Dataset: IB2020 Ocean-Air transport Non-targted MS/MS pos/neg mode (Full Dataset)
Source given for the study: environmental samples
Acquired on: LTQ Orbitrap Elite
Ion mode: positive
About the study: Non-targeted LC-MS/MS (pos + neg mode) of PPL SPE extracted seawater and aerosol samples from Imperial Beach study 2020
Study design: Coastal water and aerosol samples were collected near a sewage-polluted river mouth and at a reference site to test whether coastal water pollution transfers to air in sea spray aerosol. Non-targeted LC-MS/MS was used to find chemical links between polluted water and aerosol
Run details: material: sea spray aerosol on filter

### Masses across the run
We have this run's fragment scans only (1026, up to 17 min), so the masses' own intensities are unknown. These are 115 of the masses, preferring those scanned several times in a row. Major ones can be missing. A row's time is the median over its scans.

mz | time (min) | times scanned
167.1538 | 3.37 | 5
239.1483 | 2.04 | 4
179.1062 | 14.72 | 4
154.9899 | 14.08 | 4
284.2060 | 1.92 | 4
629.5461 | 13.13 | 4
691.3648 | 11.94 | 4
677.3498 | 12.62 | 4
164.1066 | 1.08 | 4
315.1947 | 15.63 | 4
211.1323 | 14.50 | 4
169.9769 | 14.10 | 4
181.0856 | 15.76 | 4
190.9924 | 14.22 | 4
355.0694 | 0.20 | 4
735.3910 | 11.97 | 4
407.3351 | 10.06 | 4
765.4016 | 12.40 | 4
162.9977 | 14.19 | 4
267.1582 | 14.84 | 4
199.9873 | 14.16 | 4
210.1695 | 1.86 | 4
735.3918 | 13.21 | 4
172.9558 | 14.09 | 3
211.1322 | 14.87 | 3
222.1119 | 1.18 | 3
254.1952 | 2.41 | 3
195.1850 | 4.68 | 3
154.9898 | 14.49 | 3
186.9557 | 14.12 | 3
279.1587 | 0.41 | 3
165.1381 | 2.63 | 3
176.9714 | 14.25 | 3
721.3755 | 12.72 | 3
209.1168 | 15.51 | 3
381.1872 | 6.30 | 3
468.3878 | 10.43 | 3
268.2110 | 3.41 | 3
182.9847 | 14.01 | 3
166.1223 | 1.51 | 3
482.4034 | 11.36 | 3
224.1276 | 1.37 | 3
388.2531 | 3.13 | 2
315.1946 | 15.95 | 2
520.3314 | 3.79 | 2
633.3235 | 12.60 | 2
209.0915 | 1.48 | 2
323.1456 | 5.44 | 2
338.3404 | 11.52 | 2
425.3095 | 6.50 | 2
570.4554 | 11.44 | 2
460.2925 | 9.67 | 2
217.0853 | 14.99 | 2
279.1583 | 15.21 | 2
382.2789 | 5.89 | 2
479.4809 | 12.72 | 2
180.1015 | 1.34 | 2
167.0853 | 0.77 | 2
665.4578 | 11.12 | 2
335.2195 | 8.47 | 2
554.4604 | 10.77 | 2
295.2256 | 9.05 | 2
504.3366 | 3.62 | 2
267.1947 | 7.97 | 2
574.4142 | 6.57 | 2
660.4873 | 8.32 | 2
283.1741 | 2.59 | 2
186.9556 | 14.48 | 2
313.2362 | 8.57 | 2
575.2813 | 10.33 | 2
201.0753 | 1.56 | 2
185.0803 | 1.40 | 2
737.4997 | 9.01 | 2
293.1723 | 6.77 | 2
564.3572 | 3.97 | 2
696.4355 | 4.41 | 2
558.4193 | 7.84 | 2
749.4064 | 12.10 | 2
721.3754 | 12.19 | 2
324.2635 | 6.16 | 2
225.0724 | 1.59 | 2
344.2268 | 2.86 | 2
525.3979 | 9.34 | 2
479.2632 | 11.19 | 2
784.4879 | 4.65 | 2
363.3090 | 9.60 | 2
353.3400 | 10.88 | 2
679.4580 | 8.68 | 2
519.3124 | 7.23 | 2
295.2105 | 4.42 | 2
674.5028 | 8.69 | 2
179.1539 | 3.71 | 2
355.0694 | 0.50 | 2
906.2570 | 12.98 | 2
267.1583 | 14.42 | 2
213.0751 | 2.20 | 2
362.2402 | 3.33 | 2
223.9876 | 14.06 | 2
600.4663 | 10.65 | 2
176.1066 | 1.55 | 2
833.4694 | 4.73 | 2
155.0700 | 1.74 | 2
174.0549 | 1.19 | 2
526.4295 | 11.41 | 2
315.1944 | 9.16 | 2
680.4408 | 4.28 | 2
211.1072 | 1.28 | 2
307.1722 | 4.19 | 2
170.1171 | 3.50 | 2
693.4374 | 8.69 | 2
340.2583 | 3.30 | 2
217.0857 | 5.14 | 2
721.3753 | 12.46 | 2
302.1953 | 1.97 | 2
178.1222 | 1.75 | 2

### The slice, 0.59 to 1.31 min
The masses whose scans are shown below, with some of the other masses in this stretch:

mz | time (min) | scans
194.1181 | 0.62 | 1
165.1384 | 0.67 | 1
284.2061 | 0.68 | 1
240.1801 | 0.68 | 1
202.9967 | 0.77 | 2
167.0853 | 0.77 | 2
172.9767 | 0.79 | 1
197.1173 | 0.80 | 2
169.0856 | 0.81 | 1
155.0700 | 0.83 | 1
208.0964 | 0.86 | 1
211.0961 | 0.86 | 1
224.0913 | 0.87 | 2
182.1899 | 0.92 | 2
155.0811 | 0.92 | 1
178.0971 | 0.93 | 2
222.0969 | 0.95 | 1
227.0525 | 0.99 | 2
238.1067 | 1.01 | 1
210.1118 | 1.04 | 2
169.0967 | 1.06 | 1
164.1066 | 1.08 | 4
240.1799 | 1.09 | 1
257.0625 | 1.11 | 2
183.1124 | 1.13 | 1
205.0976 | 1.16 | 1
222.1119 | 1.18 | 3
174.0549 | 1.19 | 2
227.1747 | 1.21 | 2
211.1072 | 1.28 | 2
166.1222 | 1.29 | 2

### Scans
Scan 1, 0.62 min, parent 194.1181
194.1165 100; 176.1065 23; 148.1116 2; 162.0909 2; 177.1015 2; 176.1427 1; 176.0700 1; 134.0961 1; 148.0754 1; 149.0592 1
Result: Neutral losses: H2O to 176.1065. Fragments with one fitting formula: 148.1116 C10H14N+. Formula: undetermined. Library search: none.

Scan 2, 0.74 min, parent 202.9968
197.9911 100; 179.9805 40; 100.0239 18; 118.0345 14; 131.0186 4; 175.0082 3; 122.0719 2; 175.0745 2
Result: Reads as magnesium adduct ion (MgC4H7N2O4S+).

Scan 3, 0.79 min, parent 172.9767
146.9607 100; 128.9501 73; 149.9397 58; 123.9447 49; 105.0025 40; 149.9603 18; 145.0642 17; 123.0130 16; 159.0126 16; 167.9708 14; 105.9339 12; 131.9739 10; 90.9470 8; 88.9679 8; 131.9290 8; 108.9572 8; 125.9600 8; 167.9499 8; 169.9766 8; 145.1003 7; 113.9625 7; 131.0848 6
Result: Reads as inorganic or metal-containing ion.

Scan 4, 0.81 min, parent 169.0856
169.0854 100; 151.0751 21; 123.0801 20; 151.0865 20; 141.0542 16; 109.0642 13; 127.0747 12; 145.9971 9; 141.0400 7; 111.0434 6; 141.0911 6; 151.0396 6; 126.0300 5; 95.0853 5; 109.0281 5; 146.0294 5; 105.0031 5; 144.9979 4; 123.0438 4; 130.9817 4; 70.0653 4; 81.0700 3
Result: Neutral losses: H2O to 151.0751, C2H4 to 141.0542, CH2O2 to 123.0801, C2H4O2 to 109.0642. Fragments with one fitting formula: 141.0542 C7H9O3+, 127.0747 C7H11O2+, 123.0801 C8H11O+, 123.0438 C7H7O2+, 111.0434 C6H7O2+, 109.0642 C7H9O+, 109.0281 C6H5O2+, 95.0853 C7H11+, 81.0700 C6H9+. Formula: undetermined. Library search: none.

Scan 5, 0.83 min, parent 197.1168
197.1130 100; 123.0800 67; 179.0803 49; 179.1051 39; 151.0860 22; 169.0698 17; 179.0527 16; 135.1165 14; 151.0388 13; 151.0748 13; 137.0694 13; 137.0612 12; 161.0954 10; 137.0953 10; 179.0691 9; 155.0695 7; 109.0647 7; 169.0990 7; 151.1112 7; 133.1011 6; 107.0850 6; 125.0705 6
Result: Likely formula C11H16O3 ([M+H]+, ion C11H17O3+).
Assigned peaks:
  m/z 107.0850 C8H11+
  m/z 109.0647 C7H9O+
  m/z 123.0800 C8H11O+
  m/z 133.1011 C10H13+
  m/z 135.1165 C10H15+
  m/z 137.0953 C9H13O+
  m/z 151.0748 C9H11O2+
  m/z 151.1112 C10H15O+
  m/z 155.0695 C8H11O3+
  m/z 161.0954 C11H13O+
  m/z 179.1051 C11H15O2+
Ranked candidates for C11H16O3 [M+H]+:
  Loliolide, CC1(C)CC(O)CC2(C)OC(=O)C=C12, p=0.22
  other, p=0.78

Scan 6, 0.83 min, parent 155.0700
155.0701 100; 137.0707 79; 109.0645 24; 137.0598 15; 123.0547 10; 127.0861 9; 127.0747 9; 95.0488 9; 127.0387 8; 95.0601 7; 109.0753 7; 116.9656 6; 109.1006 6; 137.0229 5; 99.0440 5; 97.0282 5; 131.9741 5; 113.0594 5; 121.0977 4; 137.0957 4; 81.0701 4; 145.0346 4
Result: Likely formula C8H10O3 ([M+H]+, ion C8H11O3+).

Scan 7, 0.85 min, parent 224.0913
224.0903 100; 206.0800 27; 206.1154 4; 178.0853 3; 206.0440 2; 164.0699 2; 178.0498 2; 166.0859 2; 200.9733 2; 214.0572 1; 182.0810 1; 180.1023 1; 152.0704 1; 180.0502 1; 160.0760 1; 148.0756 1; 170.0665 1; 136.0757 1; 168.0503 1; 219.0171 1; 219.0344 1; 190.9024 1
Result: Likely formula C11H13NO4 ([M+H]+, ion C11H14NO4+).
Assigned peaks:
  m/z 136.0757 C8H10NO+
  m/z 148.0756 C9H10NO+
  m/z 152.0704 C8H10NO2+
  m/z 164.0699 C9H10NO2+
  m/z 166.0859 C9H12NO2+
  m/z 178.0498 C9H8NO3+
  m/z 178.0853 C10H12NO2+
  m/z 182.0810 C9H12NO3+
  m/z 206.0800 C11H12NO3+
  m/z 224.0903 precursor

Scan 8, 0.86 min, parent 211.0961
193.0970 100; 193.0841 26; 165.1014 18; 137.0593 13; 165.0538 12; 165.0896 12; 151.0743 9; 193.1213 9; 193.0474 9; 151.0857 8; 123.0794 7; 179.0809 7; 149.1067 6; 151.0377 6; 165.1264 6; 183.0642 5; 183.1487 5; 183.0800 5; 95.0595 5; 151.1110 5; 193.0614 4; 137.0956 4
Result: Likely formula C11H14O4 ([M+H]+, ion C11H15O4+).

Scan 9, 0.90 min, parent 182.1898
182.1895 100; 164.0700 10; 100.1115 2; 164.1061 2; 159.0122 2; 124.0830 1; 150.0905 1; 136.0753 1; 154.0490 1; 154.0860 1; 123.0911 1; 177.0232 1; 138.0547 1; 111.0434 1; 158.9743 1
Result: Ion formula probably C12H24N+.

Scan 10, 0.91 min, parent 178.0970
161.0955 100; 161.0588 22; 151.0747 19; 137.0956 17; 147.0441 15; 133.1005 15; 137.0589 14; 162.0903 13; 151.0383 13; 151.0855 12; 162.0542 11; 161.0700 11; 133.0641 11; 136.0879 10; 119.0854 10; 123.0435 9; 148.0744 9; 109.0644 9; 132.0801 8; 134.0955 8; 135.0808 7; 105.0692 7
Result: Ion formula C9H12N3O+; adduct and structure open. This scan alone may not settle the call.

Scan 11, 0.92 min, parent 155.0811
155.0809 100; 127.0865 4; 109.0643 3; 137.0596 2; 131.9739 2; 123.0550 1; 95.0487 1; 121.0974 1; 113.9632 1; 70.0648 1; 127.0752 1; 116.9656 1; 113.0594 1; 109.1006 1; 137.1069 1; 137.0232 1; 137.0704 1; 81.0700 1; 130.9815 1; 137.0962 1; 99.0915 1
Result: Ion formula probably C7H11N2O2+.

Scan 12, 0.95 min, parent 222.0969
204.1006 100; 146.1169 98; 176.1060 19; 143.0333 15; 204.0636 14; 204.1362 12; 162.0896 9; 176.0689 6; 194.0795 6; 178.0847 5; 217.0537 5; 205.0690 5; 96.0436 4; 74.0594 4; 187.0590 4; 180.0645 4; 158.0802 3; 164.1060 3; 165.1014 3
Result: Fragments with one fitting formula: 146.1169 C7H16NO2+. Formula: undetermined. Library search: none.

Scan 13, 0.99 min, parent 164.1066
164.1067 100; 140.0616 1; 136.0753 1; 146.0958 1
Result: Ion formula C10H14NO+; adduct and structure open.
Assigned peaks:
  m/z 136.0753 C8H10NO+
  m/z 146.0958 C10H12N+
  m/z 164.1067 precursor

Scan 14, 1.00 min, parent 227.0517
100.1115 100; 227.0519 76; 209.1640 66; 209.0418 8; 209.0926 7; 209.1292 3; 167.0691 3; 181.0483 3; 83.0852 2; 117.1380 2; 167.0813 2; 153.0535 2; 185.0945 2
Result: Ion formula probably C8H12NaO6+. The call may need more than this one scan.

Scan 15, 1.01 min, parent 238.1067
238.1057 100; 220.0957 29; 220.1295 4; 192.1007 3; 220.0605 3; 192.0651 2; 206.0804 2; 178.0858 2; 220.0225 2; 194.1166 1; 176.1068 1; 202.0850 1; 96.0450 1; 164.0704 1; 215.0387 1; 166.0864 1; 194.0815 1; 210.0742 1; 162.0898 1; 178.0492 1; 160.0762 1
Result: Likely formula C12H15NO4 ([M+H]+, ion C12H16NO4+).
Assigned peaks:
  m/z 176.1068 C11H14NO+
  m/z 178.0858 C10H12NO2+
  m/z 192.0651 C10H10NO3+
  m/z 192.1007 C11H14NO2+
  m/z 194.1166 C11H16NO2+
  m/z 202.0850 C12H12NO2+
  m/z 206.0804 C11H12NO3+
  m/z 220.0957 C12H14NO3+
  m/z 238.1057 precursor

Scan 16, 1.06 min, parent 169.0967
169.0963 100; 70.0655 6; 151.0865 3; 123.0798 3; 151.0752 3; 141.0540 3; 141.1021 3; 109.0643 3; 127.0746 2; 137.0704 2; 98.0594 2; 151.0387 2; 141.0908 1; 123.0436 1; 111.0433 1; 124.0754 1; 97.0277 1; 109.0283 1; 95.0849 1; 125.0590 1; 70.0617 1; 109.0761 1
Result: Likely formula C8H12N2O2 ([M+H]+, ion C8H13N2O2+).
Assigned peaks:
  m/z 70.0655 C4H8N+
  m/z 95.0849 C7H11+
  m/z 97.0277 C5H5O2+
  m/z 98.0594 C5H8NO+
  m/z 109.0283 C6H5O2+
  m/z 109.0643 C7H9O+
  m/z 109.0761 C6H9N2+
  m/z 111.0433 C6H7O2+
  m/z 123.0436 C7H7O2+
  m/z 124.0754 C7H10NO+
  m/z 125.0590 C7H9O2+
  m/z 127.0746 C7H11O2+
  m/z 137.0704 C7H9N2O+
  m/z 141.1021 C7H13N2O+
  m/z 151.0865 C8H11N2O+
  m/z 169.0963 precursor
Ranked candidates for C8H12N2O2 [M+H]+:
  Cyclo(-Ala-Pro), CC1N=C(O)C2CCCN2C1=O, p=0.49
  COC1=NCC(=O)N2CCCC12, p=0.03
  other, p=0.48

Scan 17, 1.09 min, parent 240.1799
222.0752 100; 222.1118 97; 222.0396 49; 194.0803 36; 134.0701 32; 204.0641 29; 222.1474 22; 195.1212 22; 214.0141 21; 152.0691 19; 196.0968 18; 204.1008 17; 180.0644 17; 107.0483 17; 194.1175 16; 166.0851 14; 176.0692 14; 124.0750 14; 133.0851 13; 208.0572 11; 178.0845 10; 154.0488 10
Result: Ion formula C10H26NO5+; adduct and structure open. This scan alone may not settle the call.

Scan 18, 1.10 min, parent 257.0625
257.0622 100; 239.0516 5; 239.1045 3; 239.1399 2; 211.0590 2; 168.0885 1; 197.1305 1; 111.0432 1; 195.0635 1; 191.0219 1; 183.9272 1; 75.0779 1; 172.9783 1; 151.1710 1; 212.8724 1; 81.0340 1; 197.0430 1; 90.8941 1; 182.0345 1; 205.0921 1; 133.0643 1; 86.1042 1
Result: Neutral losses: H2O to 239.0516. Fragments with one fitting formula: 111.0432 C6H7O2+. Formula: undetermined. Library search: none.

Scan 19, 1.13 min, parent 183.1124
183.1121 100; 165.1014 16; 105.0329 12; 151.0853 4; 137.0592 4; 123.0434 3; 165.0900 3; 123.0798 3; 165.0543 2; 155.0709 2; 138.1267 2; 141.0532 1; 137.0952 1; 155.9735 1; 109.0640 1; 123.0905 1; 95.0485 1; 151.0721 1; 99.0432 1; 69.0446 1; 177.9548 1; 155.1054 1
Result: Ion formula C9H15N2O2+; adduct and structure open.
Assigned peaks:
  m/z 69.0446 C3H5N2+
  m/z 95.0485 C6H7O+
  m/z 99.0432 C5H7O2+
  m/z 105.0329 C7H5O+
  m/z 109.0640 C7H9O+
  m/z 123.0434 C7H7O2+
  m/z 123.0798 C8H11O+
  m/z 123.0905 C7H11N2+
  m/z 137.0592 C8H9O2+
  m/z 151.0853 C8H11N2O+
  m/z 165.1014 C9H13N2O+
  m/z 183.1121 precursor

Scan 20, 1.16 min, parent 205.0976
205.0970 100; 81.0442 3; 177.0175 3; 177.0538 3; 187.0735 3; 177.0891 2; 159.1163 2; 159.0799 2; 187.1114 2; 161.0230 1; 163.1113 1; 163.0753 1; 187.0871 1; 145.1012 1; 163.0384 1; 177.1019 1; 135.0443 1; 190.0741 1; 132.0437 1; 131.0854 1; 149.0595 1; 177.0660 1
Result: Neutral losses: H2O to 187.0871, CO to 177.1019, C2H4 to 177.0660. Fragments with one fitting formula: 131.0854 C10H11+, 81.0442 C4H5N2+. Formula: undetermined. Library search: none.

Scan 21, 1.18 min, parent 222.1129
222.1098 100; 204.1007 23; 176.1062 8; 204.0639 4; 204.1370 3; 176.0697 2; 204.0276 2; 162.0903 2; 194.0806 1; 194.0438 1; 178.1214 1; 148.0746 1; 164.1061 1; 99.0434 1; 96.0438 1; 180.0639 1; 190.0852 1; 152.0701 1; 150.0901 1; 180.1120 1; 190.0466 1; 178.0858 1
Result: Neutral losses: CH2O2 to 176.1062. Fragments with one fitting formula: 162.0903 C10H12NO+. Formula: undetermined. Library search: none.

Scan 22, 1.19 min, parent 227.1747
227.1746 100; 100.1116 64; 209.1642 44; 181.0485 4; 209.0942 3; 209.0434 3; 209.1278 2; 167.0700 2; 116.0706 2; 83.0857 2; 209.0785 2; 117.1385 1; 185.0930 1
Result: Tentatively 1,8-diazacyclotetradecane-2,7-dione, O=C1CCCCC(=O)NCCCCCCN1 (C12H22N2O2, [M+H]+).
Assigned peaks:
  m/z 100.1116 C6H14N+
  m/z 209.1642 C12H21N2O+
  m/z 227.1746 precursor
Ranked candidates for C12H22N2O2 [M+H]+:
  1,8-diazacyclotetradecane-2,7-dione, O=C1CCCCC(=O)NCCCCCCN1, p=0.62
  other, p=0.38

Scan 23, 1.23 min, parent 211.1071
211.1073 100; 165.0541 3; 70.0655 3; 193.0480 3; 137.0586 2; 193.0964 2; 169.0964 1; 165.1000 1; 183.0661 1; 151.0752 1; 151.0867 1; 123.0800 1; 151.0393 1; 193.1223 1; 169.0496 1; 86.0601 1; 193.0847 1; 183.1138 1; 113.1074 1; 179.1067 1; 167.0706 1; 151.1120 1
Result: Ion formula C10H15N2O3+; adduct and structure open.
Assigned peaks:
  m/z 70.0655 C4H8N+
  m/z 86.0601 C4H8NO+
  m/z 113.1074 C6H13N2+
  m/z 123.0800 C8H11O+
  m/z 137.0586 C8H9O2+
  m/z 151.0393 C8H7O3+
  m/z 151.0752 C9H11O2+
  m/z 151.0867 C8H11N2O+
  m/z 165.0541 C9H9O3+
  m/z 169.0964 C8H13N2O2+
  m/z 193.0964 C10H13N2O2+
  m/z 211.1073 precursor
Ranked candidates for C10H14N2O3 [M+H]+:
  Cyclic-Pro-hyp, O=C1C2CC(O)CN2C(=O)C2CCCN12, p=0.07
  Pelopurin A, O=C1C2CCCN2C(=O)C2(O)CCCN12, p=0.06
  other, p=0.87

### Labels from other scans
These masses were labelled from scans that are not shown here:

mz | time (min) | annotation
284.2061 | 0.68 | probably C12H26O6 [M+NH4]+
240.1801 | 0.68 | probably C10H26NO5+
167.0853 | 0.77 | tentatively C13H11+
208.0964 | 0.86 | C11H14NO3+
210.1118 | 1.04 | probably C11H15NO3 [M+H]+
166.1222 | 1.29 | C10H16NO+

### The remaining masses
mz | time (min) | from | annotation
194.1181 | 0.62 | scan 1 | no label
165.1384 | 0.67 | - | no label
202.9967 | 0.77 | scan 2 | probably a magnesium adduct ion
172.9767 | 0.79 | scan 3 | probably an inorganic or metal-containing ion
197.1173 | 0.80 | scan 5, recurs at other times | probably C11H16O3 [M+H]+ (perhaps background, or a peak's tail)
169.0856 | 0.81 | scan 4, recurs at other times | no label (perhaps background, or a peak's tail)
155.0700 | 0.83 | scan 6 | probably C8H10O3 [M+H]+
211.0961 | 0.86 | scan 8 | probably C11H14O4 [M+H]+
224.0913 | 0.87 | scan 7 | probably C11H13NO4 [M+H]+
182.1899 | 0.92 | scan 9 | tentatively C12H24N+
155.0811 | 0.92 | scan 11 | tentatively C7H11N2O2+
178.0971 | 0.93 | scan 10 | probably C9H12N3O+
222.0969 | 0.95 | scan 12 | no label
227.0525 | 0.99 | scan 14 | tentatively C8H12NaO6+
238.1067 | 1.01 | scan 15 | probably C12H15NO4 [M+H]+
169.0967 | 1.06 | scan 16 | probably C8H12N2O2 [M+H]+
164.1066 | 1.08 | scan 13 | C10H14NO+
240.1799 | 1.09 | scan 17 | probably C10H26NO5+
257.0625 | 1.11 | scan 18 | no label
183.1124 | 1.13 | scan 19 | C9H15N2O2+
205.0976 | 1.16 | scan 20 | no label
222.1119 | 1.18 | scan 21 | no label
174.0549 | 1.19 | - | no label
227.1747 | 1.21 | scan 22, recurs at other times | tentatively 1,8-diazacyclotetradecane-2,7-dione, C12H22N2O2 [M+H]+, usually a lab contaminant (perhaps background, or a peak's tail)
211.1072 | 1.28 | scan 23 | C10H15N2O3+